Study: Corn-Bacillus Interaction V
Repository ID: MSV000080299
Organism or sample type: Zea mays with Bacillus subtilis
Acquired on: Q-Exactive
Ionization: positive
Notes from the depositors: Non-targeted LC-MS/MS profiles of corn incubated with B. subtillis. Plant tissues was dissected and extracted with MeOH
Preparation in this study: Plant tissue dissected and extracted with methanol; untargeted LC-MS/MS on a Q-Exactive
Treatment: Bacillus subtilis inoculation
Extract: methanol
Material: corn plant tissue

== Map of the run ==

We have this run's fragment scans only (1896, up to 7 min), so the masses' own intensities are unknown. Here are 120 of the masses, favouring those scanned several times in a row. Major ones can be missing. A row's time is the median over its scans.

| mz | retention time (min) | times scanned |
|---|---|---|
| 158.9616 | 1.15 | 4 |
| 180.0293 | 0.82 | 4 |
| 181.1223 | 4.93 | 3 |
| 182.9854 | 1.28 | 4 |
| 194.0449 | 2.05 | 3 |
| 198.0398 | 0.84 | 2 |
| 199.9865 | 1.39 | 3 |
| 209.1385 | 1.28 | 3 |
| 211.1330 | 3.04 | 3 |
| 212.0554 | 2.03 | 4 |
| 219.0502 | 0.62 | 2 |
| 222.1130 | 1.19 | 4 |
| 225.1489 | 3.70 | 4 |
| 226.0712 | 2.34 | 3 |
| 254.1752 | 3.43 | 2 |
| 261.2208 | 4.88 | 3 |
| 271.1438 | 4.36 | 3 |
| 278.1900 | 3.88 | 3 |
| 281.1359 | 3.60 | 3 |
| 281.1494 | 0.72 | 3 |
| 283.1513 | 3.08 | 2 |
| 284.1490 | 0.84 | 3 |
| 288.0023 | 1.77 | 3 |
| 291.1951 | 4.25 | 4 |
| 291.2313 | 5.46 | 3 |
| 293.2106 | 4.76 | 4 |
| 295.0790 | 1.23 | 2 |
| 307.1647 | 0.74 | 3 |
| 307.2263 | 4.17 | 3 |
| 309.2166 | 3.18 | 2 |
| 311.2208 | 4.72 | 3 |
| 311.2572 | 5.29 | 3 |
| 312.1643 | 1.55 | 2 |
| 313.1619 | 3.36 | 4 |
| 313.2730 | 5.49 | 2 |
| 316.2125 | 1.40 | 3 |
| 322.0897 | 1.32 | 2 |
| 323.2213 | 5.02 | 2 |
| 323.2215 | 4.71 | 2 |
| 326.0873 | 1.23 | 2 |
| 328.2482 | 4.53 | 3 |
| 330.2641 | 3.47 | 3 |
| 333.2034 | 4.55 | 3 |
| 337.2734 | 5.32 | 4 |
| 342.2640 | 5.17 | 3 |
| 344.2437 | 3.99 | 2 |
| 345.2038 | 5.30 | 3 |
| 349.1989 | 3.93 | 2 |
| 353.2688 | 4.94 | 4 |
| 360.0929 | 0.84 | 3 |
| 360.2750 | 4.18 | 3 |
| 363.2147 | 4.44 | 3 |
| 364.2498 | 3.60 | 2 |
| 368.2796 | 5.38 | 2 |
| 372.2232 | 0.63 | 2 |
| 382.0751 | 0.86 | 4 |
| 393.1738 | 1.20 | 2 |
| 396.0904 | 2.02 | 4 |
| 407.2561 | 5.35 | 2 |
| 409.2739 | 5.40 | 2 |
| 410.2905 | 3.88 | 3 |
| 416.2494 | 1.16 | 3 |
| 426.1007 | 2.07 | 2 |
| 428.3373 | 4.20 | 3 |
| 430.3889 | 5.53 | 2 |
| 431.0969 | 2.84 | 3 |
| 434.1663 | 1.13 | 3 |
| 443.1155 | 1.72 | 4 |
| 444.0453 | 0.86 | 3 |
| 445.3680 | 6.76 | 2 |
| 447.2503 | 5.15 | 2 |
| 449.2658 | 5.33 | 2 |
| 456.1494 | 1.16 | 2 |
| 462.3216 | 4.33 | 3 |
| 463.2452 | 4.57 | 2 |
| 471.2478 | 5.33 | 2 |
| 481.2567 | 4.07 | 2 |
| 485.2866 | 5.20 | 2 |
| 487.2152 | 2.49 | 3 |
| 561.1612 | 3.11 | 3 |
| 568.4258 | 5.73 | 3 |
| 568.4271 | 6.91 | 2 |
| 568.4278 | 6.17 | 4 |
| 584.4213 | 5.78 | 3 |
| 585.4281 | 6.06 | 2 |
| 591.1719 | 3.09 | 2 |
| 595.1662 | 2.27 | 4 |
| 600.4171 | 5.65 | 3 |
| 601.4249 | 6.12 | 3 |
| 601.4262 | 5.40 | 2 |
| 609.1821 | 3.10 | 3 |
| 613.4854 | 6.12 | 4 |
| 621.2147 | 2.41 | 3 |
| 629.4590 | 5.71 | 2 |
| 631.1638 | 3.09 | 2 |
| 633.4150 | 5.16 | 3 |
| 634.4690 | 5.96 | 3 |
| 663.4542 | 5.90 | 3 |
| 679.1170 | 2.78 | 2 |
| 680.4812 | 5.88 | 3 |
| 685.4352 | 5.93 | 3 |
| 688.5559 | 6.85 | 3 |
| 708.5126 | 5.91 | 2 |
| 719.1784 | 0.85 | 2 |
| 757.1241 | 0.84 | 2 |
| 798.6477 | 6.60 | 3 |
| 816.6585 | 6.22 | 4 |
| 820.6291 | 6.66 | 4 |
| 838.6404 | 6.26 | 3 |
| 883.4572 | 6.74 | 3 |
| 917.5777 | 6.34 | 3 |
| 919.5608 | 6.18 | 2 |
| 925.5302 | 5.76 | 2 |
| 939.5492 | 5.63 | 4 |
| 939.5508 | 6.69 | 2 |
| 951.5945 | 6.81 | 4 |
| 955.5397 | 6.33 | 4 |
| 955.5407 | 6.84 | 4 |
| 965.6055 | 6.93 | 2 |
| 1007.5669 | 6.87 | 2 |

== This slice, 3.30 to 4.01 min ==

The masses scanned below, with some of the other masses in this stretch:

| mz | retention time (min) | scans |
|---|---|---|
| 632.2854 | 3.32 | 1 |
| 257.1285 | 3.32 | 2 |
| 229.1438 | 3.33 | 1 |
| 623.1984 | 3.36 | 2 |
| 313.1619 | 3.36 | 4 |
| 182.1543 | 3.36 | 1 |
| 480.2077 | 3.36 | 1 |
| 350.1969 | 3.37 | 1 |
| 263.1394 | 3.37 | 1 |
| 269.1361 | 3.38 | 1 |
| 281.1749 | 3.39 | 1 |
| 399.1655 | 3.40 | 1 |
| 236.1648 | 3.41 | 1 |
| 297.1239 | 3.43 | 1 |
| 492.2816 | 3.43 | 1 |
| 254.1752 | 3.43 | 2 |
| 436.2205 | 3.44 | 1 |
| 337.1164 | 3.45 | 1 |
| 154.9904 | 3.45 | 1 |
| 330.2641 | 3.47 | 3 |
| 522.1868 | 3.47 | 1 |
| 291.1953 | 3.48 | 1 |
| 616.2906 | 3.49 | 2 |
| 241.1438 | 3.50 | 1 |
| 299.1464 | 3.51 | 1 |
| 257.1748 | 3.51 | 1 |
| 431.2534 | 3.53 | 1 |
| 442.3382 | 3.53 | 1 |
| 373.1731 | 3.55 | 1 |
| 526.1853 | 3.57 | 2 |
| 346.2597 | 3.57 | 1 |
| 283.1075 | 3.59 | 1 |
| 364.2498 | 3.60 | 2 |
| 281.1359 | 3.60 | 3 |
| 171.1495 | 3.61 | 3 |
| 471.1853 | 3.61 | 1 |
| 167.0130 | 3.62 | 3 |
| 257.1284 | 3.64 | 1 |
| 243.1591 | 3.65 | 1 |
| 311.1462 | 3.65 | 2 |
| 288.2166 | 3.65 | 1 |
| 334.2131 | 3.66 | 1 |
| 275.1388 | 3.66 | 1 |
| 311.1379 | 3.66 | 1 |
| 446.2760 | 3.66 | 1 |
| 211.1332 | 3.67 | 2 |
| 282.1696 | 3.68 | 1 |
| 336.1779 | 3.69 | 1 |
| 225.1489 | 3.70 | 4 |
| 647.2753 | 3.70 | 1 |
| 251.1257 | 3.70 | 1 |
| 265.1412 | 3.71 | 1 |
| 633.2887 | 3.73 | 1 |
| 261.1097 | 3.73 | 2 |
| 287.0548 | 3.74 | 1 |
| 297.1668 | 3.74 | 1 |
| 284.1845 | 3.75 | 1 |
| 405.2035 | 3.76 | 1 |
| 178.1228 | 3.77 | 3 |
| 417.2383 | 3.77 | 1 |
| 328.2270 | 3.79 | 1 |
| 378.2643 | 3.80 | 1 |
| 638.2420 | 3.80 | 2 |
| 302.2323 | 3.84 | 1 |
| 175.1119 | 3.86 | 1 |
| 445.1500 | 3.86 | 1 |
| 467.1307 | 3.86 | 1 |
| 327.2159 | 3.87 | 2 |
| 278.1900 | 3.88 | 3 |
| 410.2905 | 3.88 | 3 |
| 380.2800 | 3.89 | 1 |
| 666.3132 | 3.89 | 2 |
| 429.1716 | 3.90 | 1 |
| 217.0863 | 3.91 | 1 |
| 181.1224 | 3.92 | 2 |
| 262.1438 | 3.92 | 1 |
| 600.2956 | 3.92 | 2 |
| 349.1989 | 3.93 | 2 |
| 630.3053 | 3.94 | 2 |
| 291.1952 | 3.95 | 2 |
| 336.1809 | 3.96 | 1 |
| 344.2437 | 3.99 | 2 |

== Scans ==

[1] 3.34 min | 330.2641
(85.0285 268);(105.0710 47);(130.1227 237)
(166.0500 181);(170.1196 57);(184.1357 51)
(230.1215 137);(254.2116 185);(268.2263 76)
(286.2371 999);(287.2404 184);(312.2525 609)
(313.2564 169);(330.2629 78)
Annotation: Composition C18H36NO4+; not identified further. Confidence 0.99.
Annotated peaks:
- 330.2629 = C18H36NO4+ precursor
- 312.2525 = C18H34NO3+ loss of H2O
- 286.2371 = C16H32NO3+ loss of C2H4O
- 268.2263 = C16H30NO2+ loss of C2H6O2
- 254.2116 = C15H28NO2+ loss of C3H8O2
- 130.1227 = C7H16NO+
- 105.0710 = C8H9+
- 85.0285 = C4H5O2+

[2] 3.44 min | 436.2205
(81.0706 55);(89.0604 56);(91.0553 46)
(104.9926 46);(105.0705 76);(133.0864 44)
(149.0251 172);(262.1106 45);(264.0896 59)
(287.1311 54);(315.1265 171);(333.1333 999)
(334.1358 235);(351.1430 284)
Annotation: Composition C23H31N3NaO4+; not identified further. Another ion of the same compound would help confirm this. Confidence 0.93.
Annotated peaks:
- 351.1430 = C19H22NNaO4+•
- 333.1333 = C19H20NNaO3+•
- 105.0705 = C8H9+
- 91.0553 = C7H7+
- 81.0706 = C6H9+

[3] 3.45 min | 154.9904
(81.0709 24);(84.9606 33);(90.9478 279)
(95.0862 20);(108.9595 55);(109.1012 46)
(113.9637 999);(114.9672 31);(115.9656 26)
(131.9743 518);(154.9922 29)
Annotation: Likely inorganic or metal-containing ion. Confidence 0.80.

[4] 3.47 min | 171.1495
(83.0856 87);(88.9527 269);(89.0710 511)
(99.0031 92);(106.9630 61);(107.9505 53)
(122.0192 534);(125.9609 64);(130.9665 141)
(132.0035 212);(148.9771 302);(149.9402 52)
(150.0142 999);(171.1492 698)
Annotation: Tentative composition C9H19N2O+. The call may need more than this one scan. Much of the strong signal is not assigned to this ion.

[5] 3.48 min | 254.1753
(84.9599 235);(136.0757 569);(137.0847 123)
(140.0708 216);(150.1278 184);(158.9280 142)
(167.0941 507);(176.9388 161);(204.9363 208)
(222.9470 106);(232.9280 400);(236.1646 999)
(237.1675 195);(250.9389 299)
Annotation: Composition C14H24NO3+; not identified further. Another ion of the same compound would help confirm this. Confidence 0.94.
Annotated peaks:
- 236.1646 = C14H22NO2+ loss of H2O
- 167.0941 = C9H13NO2+•
- 150.1278 = C10H16N+
- 140.0708 = C7H10NO2+
- 136.0757 = C8H10NO+

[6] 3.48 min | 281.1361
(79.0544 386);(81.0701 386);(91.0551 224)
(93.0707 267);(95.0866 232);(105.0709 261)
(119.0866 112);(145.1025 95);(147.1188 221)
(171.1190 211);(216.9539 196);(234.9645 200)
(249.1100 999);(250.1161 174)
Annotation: Mass differences fit CH4O to 249.1100. By mass alone: 119.0866 C9H11+, 105.0709 C8H9+, 95.0866 C7H11+, 93.0707 C7H9+, 91.0551 C7H7+, 81.0701 C6H9+, 79.0544 C6H7+. No confident formula. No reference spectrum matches.

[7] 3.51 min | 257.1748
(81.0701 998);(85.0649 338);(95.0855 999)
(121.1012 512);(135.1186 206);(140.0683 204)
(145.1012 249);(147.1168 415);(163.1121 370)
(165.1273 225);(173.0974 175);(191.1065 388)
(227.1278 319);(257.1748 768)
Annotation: Composition C14H25O4+; not identified further. Confidence 0.99.
Annotated peaks:
- 257.1748 = C14H25O4+ precursor
- 227.1278 = C12H19O4+ loss of C2H6
- 191.1065 = C12H15O2+
- 165.1273 = C11H17O+ loss of C3H8O3
- 163.1121 = C11H15O+
- 147.1168 = C11H15+
- 145.1012 = C11H13+
- 121.1012 = C9H13+
- 95.0855 = C7H11+
- 85.0649 = C5H9O+
- 81.0701 = C6H9+

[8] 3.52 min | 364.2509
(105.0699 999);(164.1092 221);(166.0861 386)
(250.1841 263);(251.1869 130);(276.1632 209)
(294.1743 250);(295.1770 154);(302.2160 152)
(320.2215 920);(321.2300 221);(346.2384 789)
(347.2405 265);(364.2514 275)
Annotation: Tentative composition C21H34NO4+. Confidence 0.70.
Annotated peaks:
- 364.2514 = C21H34NO4+ precursor
- 346.2384 = C21H32NO3+ loss of H2O
- 321.2300 = C19H31NO3+•
- 320.2215 = C19H30NO3+ loss of C2H4O
- 295.1770 = C16H25NO4+•
- 166.0861 = C9H12NO2+
- 105.0699 = C8H9+

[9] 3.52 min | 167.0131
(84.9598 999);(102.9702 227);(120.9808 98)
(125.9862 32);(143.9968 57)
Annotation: Likely inorganic or metal-containing ion. Confidence 0.80.

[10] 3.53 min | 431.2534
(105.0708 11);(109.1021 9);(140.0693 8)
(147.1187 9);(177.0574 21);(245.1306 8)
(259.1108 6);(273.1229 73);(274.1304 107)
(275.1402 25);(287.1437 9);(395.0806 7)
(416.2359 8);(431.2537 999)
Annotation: By mass alone: 109.1021 C8H13+, 105.0708 C8H9+. No confident formula. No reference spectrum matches.

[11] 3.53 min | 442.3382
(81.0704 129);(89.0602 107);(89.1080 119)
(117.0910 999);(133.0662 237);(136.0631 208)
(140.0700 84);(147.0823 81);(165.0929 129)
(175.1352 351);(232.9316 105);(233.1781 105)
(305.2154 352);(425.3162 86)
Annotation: Composition C21H48NO8+; not identified further. Another ion of the same compound would help confirm this. Confidence 0.97.
Annotated peaks:
- 233.1781 = C15H23NO+•
- 175.1352 = C12H17N+•
- 117.0910 = C6H13O2+
- 89.0602 = C4H9O2+
- 81.0704 = C6H9+

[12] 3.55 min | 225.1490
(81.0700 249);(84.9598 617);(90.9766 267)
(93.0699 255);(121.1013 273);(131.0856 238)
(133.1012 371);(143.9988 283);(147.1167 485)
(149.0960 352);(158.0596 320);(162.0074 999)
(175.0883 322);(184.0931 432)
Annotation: Composition C13H21O3+; not identified further. Much of the strong signal is not assigned to this ion.

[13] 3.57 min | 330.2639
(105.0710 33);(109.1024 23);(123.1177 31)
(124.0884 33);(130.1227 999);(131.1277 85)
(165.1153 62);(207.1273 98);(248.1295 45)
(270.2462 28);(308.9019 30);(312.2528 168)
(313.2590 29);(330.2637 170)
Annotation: Composition C18H36NO4+; not identified further. Confidence 0.99.
Annotated peaks:
- 330.2637 = C18H36NO4+ precursor
- 312.2528 = C18H34NO3+ loss of H2O
- 130.1227 = C7H16NO+

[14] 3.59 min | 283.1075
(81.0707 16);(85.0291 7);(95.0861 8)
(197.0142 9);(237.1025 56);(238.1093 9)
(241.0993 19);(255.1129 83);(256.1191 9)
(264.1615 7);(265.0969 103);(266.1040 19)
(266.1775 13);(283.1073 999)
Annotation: Composition C16H15N2O3+; not identified further. Confidence 0.99.
Annotated peaks:
- 283.1073 = C16H15N2O3+ precursor
- 266.1040 = C16H14N2O2+•
- 265.0969 = C16H13N2O2+ loss of H2O
- 255.1129 = C15H15N2O2+ loss of CO
- 237.1025 = C15H13N2O+ loss of CH2O2
- 85.0291 = C4H5O2+
- 81.0707 = C6H9+

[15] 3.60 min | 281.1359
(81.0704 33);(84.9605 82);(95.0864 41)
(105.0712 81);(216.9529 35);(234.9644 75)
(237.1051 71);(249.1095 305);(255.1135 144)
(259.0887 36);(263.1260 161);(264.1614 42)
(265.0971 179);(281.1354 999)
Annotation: Ion C13H22NaO5+, likely [M+Na]+ of C13H22O5; structure open.

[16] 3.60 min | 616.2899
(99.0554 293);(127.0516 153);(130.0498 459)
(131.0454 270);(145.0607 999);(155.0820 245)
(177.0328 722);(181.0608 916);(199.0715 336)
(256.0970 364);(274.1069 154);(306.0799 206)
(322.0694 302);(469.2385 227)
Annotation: By mass alone: 145.0607 C5H9N2O3+, 130.0498 C5H8NO3+, 99.0554 C4H7N2O+. No confident formula. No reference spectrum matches.

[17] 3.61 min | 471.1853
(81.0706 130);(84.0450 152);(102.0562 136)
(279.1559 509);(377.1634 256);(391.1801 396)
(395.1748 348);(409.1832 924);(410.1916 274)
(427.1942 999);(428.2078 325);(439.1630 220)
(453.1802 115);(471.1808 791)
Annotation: Mass differences fit CO2 to 427.1942. By mass alone: 84.0450 C4H6NO+, 81.0706 C6H9+. No confident formula. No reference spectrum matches.

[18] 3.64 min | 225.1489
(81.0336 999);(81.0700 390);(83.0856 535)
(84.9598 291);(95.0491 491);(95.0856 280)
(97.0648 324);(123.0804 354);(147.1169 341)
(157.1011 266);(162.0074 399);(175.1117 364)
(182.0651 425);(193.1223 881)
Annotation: Ion C13H21O3+, likely [M+H]+ of C13H20O3; structure open. Confidence 0.98.
Ranked candidates for C13H20O3 [M+H]+:
- methyl 8-(furan-2-yl)octanoate, COC(=O)CCCCCCCc1ccco1: 0.35
- other: 0.65
Annotated peaks:
- 193.1223 = C12H17O2+ loss of CH4O
- 175.1117 = C12H15O+
- 157.1011 = C12H13+
- 147.1169 = C11H15+ loss of C2H6O3
- 123.0804 = C8H11O+
- 97.0648 = C6H9O+
- 95.0856 = C7H11+
- 95.0491 = C6H7O+
- 83.0856 = C6H11+
- 81.0700 = C6H9+
- 81.0336 = C5H5O+

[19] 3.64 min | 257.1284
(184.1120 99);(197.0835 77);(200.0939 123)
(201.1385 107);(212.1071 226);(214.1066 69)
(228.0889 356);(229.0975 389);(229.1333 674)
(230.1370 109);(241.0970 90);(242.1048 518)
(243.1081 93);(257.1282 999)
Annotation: Composition C15H17N2O2+; not identified further. Confidence 1.00.
Annotated peaks:
- 257.1282 = C15H17N2O2+ precursor
- 242.1048 = C14H14N2O2+•
- 241.0970 = C14H13N2O2+ loss of CH4
- 229.1333 = C14H17N2O+ loss of CO
- 229.0975 = C13H13N2O2+ loss of C2H4
- 228.0889 = C13H12N2O2+•
- 212.1071 = C14H14NO+ loss of CH3NO
- 201.1385 = C13H17N2+ loss of C2O2
- 200.0939 = C12H12N2O+•
- 197.0835 = C13H11NO+•
- 184.1120 = C13H14N+ loss of C2H3NO2

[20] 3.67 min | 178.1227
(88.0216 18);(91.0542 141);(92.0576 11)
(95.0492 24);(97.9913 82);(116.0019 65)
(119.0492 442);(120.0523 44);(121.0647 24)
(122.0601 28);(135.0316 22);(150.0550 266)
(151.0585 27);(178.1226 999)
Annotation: Composition C11H16NO+; not identified further. Confidence 0.96.
Annotated peaks:
- 178.1226 = C11H16NO+ precursor
- 122.0601 = C7H8NO+ loss of C4H8
- 121.0647 = C8H9O+ loss of C3H7N
- 119.0492 = C8H7O+ loss of C3H9N
- 95.0492 = C6H7O+ loss of C5H9N
- 91.0542 = C7H7+ loss of C4H9NO

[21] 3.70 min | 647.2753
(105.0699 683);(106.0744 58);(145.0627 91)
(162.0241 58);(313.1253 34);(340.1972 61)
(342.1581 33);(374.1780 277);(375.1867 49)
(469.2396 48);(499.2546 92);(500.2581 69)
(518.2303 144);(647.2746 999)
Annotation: Mass differences fit C5H7NO3 to 518.2303. By mass alone: 105.0699 C8H9+. No confident formula. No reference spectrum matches.

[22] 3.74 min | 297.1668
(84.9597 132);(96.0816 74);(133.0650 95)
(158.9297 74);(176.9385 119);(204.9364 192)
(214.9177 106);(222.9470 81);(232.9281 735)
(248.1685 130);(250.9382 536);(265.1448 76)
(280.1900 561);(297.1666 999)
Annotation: Likely inorganic or metal-containing ion. Confidence 0.80.

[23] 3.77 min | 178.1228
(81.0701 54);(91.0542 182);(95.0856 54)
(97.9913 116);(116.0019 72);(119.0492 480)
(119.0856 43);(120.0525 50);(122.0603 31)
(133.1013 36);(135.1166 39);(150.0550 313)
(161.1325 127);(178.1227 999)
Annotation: Composition C11H16NO+; not identified further. Confidence 0.99.
Annotated peaks:
- 178.1227 = C11H16NO+ precursor
- 135.1166 = C10H15+ loss of HNCO
- 133.1013 = C10H13+ loss of CH3NO
- 122.0603 = C7H8NO+ loss of C4H8
- 119.0856 = C9H11+ loss of C2H5NO
- 119.0492 = C8H7O+ loss of C3H9N
- 95.0856 = C7H11+ loss of C4H5NO
- 91.0542 = C7H7+ loss of C4H9NO
- 81.0701 = C6H9+ loss of C5H7NO

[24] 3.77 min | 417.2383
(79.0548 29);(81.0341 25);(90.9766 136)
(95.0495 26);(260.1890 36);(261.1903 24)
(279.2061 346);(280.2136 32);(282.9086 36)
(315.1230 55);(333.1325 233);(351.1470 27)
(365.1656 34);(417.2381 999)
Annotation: By mass alone: 95.0495 C6H7O+, 81.0341 C5H5O+, 79.0548 C6H7+. No confident formula. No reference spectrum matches.

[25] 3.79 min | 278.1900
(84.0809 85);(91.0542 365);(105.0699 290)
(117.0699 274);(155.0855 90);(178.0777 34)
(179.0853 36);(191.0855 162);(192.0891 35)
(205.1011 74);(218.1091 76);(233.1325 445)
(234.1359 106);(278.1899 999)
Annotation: Putatively Amitriptyline (C20H23N, [M+H]+): CN(C)CCC=C1c2ccccc2CCc2ccccc21.
Annotated peaks:
- 278.1899 = C20H24N+ precursor
- 233.1325 = C18H17+ loss of C2H7N
- 218.1091 = C17H14+•
- 205.1011 = C16H13+ loss of C4H11N
- 191.0855 = C15H11+ loss of C5H13N
- 179.0853 = C14H11+ loss of C6H13N
- 155.0855 = C12H11+
- 117.0699 = C9H9+
- 105.0699 = C8H9+
- 91.0542 = C7H7+ benzyl/tropylium
- 84.0809 = C5H10N+

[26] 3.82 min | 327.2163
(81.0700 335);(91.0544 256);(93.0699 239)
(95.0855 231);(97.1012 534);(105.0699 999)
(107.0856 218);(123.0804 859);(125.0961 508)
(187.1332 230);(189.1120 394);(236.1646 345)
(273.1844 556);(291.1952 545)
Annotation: Formula only (level 4): ion C18H31O5+; adduct uncertain.
Annotated peaks:
- 291.1952 = C18H27O3+ loss of 2 H2O
- 273.1844 = C18H25O2+ loss of 3 H2O
- 189.1120 = C9H17O4+
- 187.1332 = C10H19O3+
- 125.0961 = C8H13O+
- 123.0804 = C8H11O+
- 107.0856 = C8H11+
- 105.0699 = C8H9+
- 97.1012 = C7H13+
- 95.0855 = C7H11+
- 93.0699 = C7H9+
- 91.0544 = C7H7+
- 81.0700 = C6H9+

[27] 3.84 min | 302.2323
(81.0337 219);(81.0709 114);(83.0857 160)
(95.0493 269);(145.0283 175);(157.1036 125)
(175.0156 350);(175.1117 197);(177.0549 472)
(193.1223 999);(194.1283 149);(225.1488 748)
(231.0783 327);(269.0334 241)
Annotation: Tentative composition C16H32NO4+. The call may need more than this one scan. Much of the strong signal is not assigned to this ion.

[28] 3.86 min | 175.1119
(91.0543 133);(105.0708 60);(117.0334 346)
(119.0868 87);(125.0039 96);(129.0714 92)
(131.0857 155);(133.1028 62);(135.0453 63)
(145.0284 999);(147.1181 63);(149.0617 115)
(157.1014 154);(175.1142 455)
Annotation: Composition C12H15O+; not identified further. May be an in-source fragment.

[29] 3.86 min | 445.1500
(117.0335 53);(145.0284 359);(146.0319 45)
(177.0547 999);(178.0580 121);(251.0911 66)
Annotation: [M+H]+ of C23H24O9; best candidate, uncertain: Diferuloyl glycerol, COc1cc(C=CC(=O)OCC(O)COC(=O)C=Cc2ccc(O)c(OC)c2)ccc1O. Confidence 0.61. Class: Cinnamic acids and derivatives.
Ranked candidates for C23H24O9 [M+H]+:
- Diferuloyl glycerol, COc1cc(C=CC(=O)OCC(O)COC(=O)C=Cc2ccc(O)c(OC)c2)ccc1O: 0.61
- 1,2-diferuloyl-glycerol, COc1cc(C=CC(=O)OCC(CO)OC(=O)C=Cc2ccc(O)c(OC)c2)ccc1O: 0.26
- other: 0.13
Annotated peaks:
- 251.0911 = C13H15O5+
- 177.0547 = C10H9O3+
- 145.0284 = C9H5O2+
- 117.0335 = C8H5O+

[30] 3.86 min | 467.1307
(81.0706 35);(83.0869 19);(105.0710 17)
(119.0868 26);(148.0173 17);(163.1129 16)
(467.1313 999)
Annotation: Comes out with scan 29, and the two masses fit one molecule, C23H24O9, as [M+H]+ there and [M+Na]+ here. So this ion is probably C23H24NaO9+.

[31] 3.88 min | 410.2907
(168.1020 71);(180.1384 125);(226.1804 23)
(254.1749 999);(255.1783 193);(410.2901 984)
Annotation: Tentative composition C23H40NO5+. This scan alone may not settle the call. Confidence 0.78.
Annotated peaks:
- 410.2901 = C23H40NO5+ precursor
- 254.1749 = C14H24NO3+
- 180.1384 = C11H18NO+
- 168.1020 = C9H14NO2+

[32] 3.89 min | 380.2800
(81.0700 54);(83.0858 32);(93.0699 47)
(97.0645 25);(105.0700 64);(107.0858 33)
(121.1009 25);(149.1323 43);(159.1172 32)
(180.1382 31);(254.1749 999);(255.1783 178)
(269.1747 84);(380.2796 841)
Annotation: Tentative composition C22H38NO4+. Confidence 0.63.
Annotated peaks:
- 380.2796 = C22H38NO4+ precursor
- 269.1747 = C15H25O4+
- 254.1749 = C14H24NO3+
- 149.1323 = C11H17+
- 105.0700 = C8H9+
- 93.0699 = C7H9+
- 81.0700 = C6H9+

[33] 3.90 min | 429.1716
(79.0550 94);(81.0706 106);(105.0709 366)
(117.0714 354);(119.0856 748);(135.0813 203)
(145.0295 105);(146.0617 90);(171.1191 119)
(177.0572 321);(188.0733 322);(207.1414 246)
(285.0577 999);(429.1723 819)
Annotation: By mass alone: 135.0813 C9H11O+, 119.0856 C9H11+, 105.0709 C8H9+, 81.0706 C6H9+, 79.0550 C6H7+. No confident formula. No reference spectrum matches.

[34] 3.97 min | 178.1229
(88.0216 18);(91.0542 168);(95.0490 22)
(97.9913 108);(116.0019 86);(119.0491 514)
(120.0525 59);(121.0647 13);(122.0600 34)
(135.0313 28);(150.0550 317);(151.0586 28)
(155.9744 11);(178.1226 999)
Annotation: Composition C11H16NO+; not identified further. Confidence 0.96.
Annotated peaks:
- 178.1226 = C11H16NO+ precursor
- 122.0600 = C7H8NO+ loss of C4H8
- 119.0491 = C8H7O+ loss of C3H9N
- 95.0490 = C6H7O+ loss of C5H9N
- 91.0542 = C7H7+ loss of C4H9NO

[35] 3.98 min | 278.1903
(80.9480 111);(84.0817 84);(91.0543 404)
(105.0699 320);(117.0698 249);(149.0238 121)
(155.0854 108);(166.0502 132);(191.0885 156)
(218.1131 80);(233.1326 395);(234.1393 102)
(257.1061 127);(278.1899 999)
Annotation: Composition C20H24N+; not identified further. Confidence 1.00. Class: Dibenzocycloheptenes.
Annotated peaks:
- 278.1899 = C20H24N+ precursor
- 234.1393 = C18H18+•
- 233.1326 = C18H17+ loss of C2H7N
- 155.0854 = C12H11+
- 117.0698 = C9H9+
- 105.0699 = C8H9+
- 91.0543 = C7H7+
- 84.0817 = C5H10N+

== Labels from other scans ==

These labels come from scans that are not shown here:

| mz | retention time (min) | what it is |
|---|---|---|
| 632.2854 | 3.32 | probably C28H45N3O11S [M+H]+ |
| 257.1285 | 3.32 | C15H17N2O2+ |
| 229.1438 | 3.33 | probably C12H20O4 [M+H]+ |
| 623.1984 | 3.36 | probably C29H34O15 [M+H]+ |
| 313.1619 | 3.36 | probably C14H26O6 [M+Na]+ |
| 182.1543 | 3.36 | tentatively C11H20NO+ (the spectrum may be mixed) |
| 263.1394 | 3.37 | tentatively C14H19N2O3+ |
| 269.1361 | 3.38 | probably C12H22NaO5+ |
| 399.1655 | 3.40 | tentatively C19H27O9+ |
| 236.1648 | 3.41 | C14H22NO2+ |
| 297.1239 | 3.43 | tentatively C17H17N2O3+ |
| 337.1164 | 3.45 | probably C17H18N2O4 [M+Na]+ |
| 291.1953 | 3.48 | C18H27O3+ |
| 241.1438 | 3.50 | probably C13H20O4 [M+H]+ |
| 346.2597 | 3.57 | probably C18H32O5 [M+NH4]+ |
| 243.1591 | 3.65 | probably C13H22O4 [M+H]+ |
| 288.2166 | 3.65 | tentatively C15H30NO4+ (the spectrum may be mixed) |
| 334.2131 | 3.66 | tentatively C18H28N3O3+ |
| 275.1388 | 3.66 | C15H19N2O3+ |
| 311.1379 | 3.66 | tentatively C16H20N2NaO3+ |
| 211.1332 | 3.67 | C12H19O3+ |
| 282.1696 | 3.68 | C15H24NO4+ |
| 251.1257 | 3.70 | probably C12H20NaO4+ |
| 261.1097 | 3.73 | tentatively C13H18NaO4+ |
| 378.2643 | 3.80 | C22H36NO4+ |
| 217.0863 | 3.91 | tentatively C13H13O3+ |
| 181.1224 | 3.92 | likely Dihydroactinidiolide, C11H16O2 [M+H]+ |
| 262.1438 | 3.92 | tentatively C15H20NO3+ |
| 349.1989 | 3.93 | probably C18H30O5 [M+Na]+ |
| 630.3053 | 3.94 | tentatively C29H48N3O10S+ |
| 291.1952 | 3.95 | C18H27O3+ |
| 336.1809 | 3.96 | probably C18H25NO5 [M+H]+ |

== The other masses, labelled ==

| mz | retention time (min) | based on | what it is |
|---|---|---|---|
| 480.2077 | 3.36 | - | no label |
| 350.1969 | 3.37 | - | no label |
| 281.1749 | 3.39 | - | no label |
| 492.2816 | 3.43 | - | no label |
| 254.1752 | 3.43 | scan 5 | probably C14H24NO3+ |
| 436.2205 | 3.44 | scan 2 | probably C23H31N3NaO4+ |
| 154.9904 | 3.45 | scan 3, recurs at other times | probably an inorganic or metal-containing ion (perhaps background, or a peak's tail) |
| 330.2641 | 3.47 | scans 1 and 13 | C18H36NO4+ |
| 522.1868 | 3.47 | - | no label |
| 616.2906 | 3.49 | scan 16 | no label |
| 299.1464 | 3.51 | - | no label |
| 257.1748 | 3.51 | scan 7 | C14H25O4+ |
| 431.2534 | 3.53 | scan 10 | no label |
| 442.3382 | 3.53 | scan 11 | probably C21H48NO8+ |
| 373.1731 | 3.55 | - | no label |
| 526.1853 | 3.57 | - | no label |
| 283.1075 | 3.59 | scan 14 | C16H15N2O3+ |
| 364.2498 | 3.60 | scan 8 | tentatively C21H34NO4+ |
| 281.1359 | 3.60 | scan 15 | probably C13H22O5 [M+Na]+ |
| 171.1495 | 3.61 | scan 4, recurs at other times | tentatively C9H19N2O+ (the spectrum may be mixed) (perhaps background, or a peak's tail) |
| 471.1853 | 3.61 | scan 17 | no label |
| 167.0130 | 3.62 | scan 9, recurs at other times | probably an inorganic or metal-containing ion (perhaps background, or a peak's tail) |
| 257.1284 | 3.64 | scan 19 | C15H17N2O2+ |
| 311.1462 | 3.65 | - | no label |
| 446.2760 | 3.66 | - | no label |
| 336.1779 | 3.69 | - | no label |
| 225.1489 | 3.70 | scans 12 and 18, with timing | probably [M+H-H2O]+ of the molecule that gives 243.1591 (C13H22O4) |
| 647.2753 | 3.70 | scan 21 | no label |
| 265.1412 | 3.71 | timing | probably [M+Na]+ of the molecule that gives 243.1591 (C13H22O4) |
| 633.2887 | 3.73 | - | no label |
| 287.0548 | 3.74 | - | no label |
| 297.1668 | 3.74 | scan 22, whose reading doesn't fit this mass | no label |
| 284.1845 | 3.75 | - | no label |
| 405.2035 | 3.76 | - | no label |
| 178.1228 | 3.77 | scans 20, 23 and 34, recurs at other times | C11H16NO+ (perhaps background, or a peak's tail) |
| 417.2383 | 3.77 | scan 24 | no label |
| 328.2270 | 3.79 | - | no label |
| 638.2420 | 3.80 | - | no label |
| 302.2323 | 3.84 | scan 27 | tentatively C16H32NO4+ (the spectrum may be mixed) |
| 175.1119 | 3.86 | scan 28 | probably C12H15O+ |
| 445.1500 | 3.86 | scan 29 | tentatively Diferuloyl glycerol, C23H24O9 [M+H]+ |
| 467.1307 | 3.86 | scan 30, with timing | probably [M+Na]+ of the molecule that gives 445.1500 (tentatively Diferuloyl glycerol) |
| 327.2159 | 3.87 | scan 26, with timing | probably [M+H]+ of the molecule that gives 349.1989 (C18H30O5) |
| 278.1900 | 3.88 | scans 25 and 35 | putatively Amitriptyline, C20H23N [M+H]+ |
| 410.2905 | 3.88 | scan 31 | tentatively C23H40NO5+ |
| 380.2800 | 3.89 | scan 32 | tentatively C22H38NO4+ |
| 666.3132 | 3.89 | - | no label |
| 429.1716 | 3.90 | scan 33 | no label |
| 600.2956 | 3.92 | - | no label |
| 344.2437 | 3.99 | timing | probably [M+NH4]+ of the molecule that gives 349.1989 (C18H30O5) |

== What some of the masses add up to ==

- At 3.65 min, 3 masses probably come from one molecule, C13H22O4: 243.1591 [M+H]+, 265.1412 [M+Na]+ and 225.1489 [M+H-H2O]+.
- At 3.86 min, 2 masses probably come from one molecule, tentatively Diferuloyl glycerol (C23H24O9): 445.1500 [M+H]+ and 467.1307 [M+Na]+.
- At 3.93 min, 3 masses probably come from one molecule, C18H30O5: 349.1989 [M+Na]+, 327.2159 [M+H]+ and 344.2437 [M+NH4]+.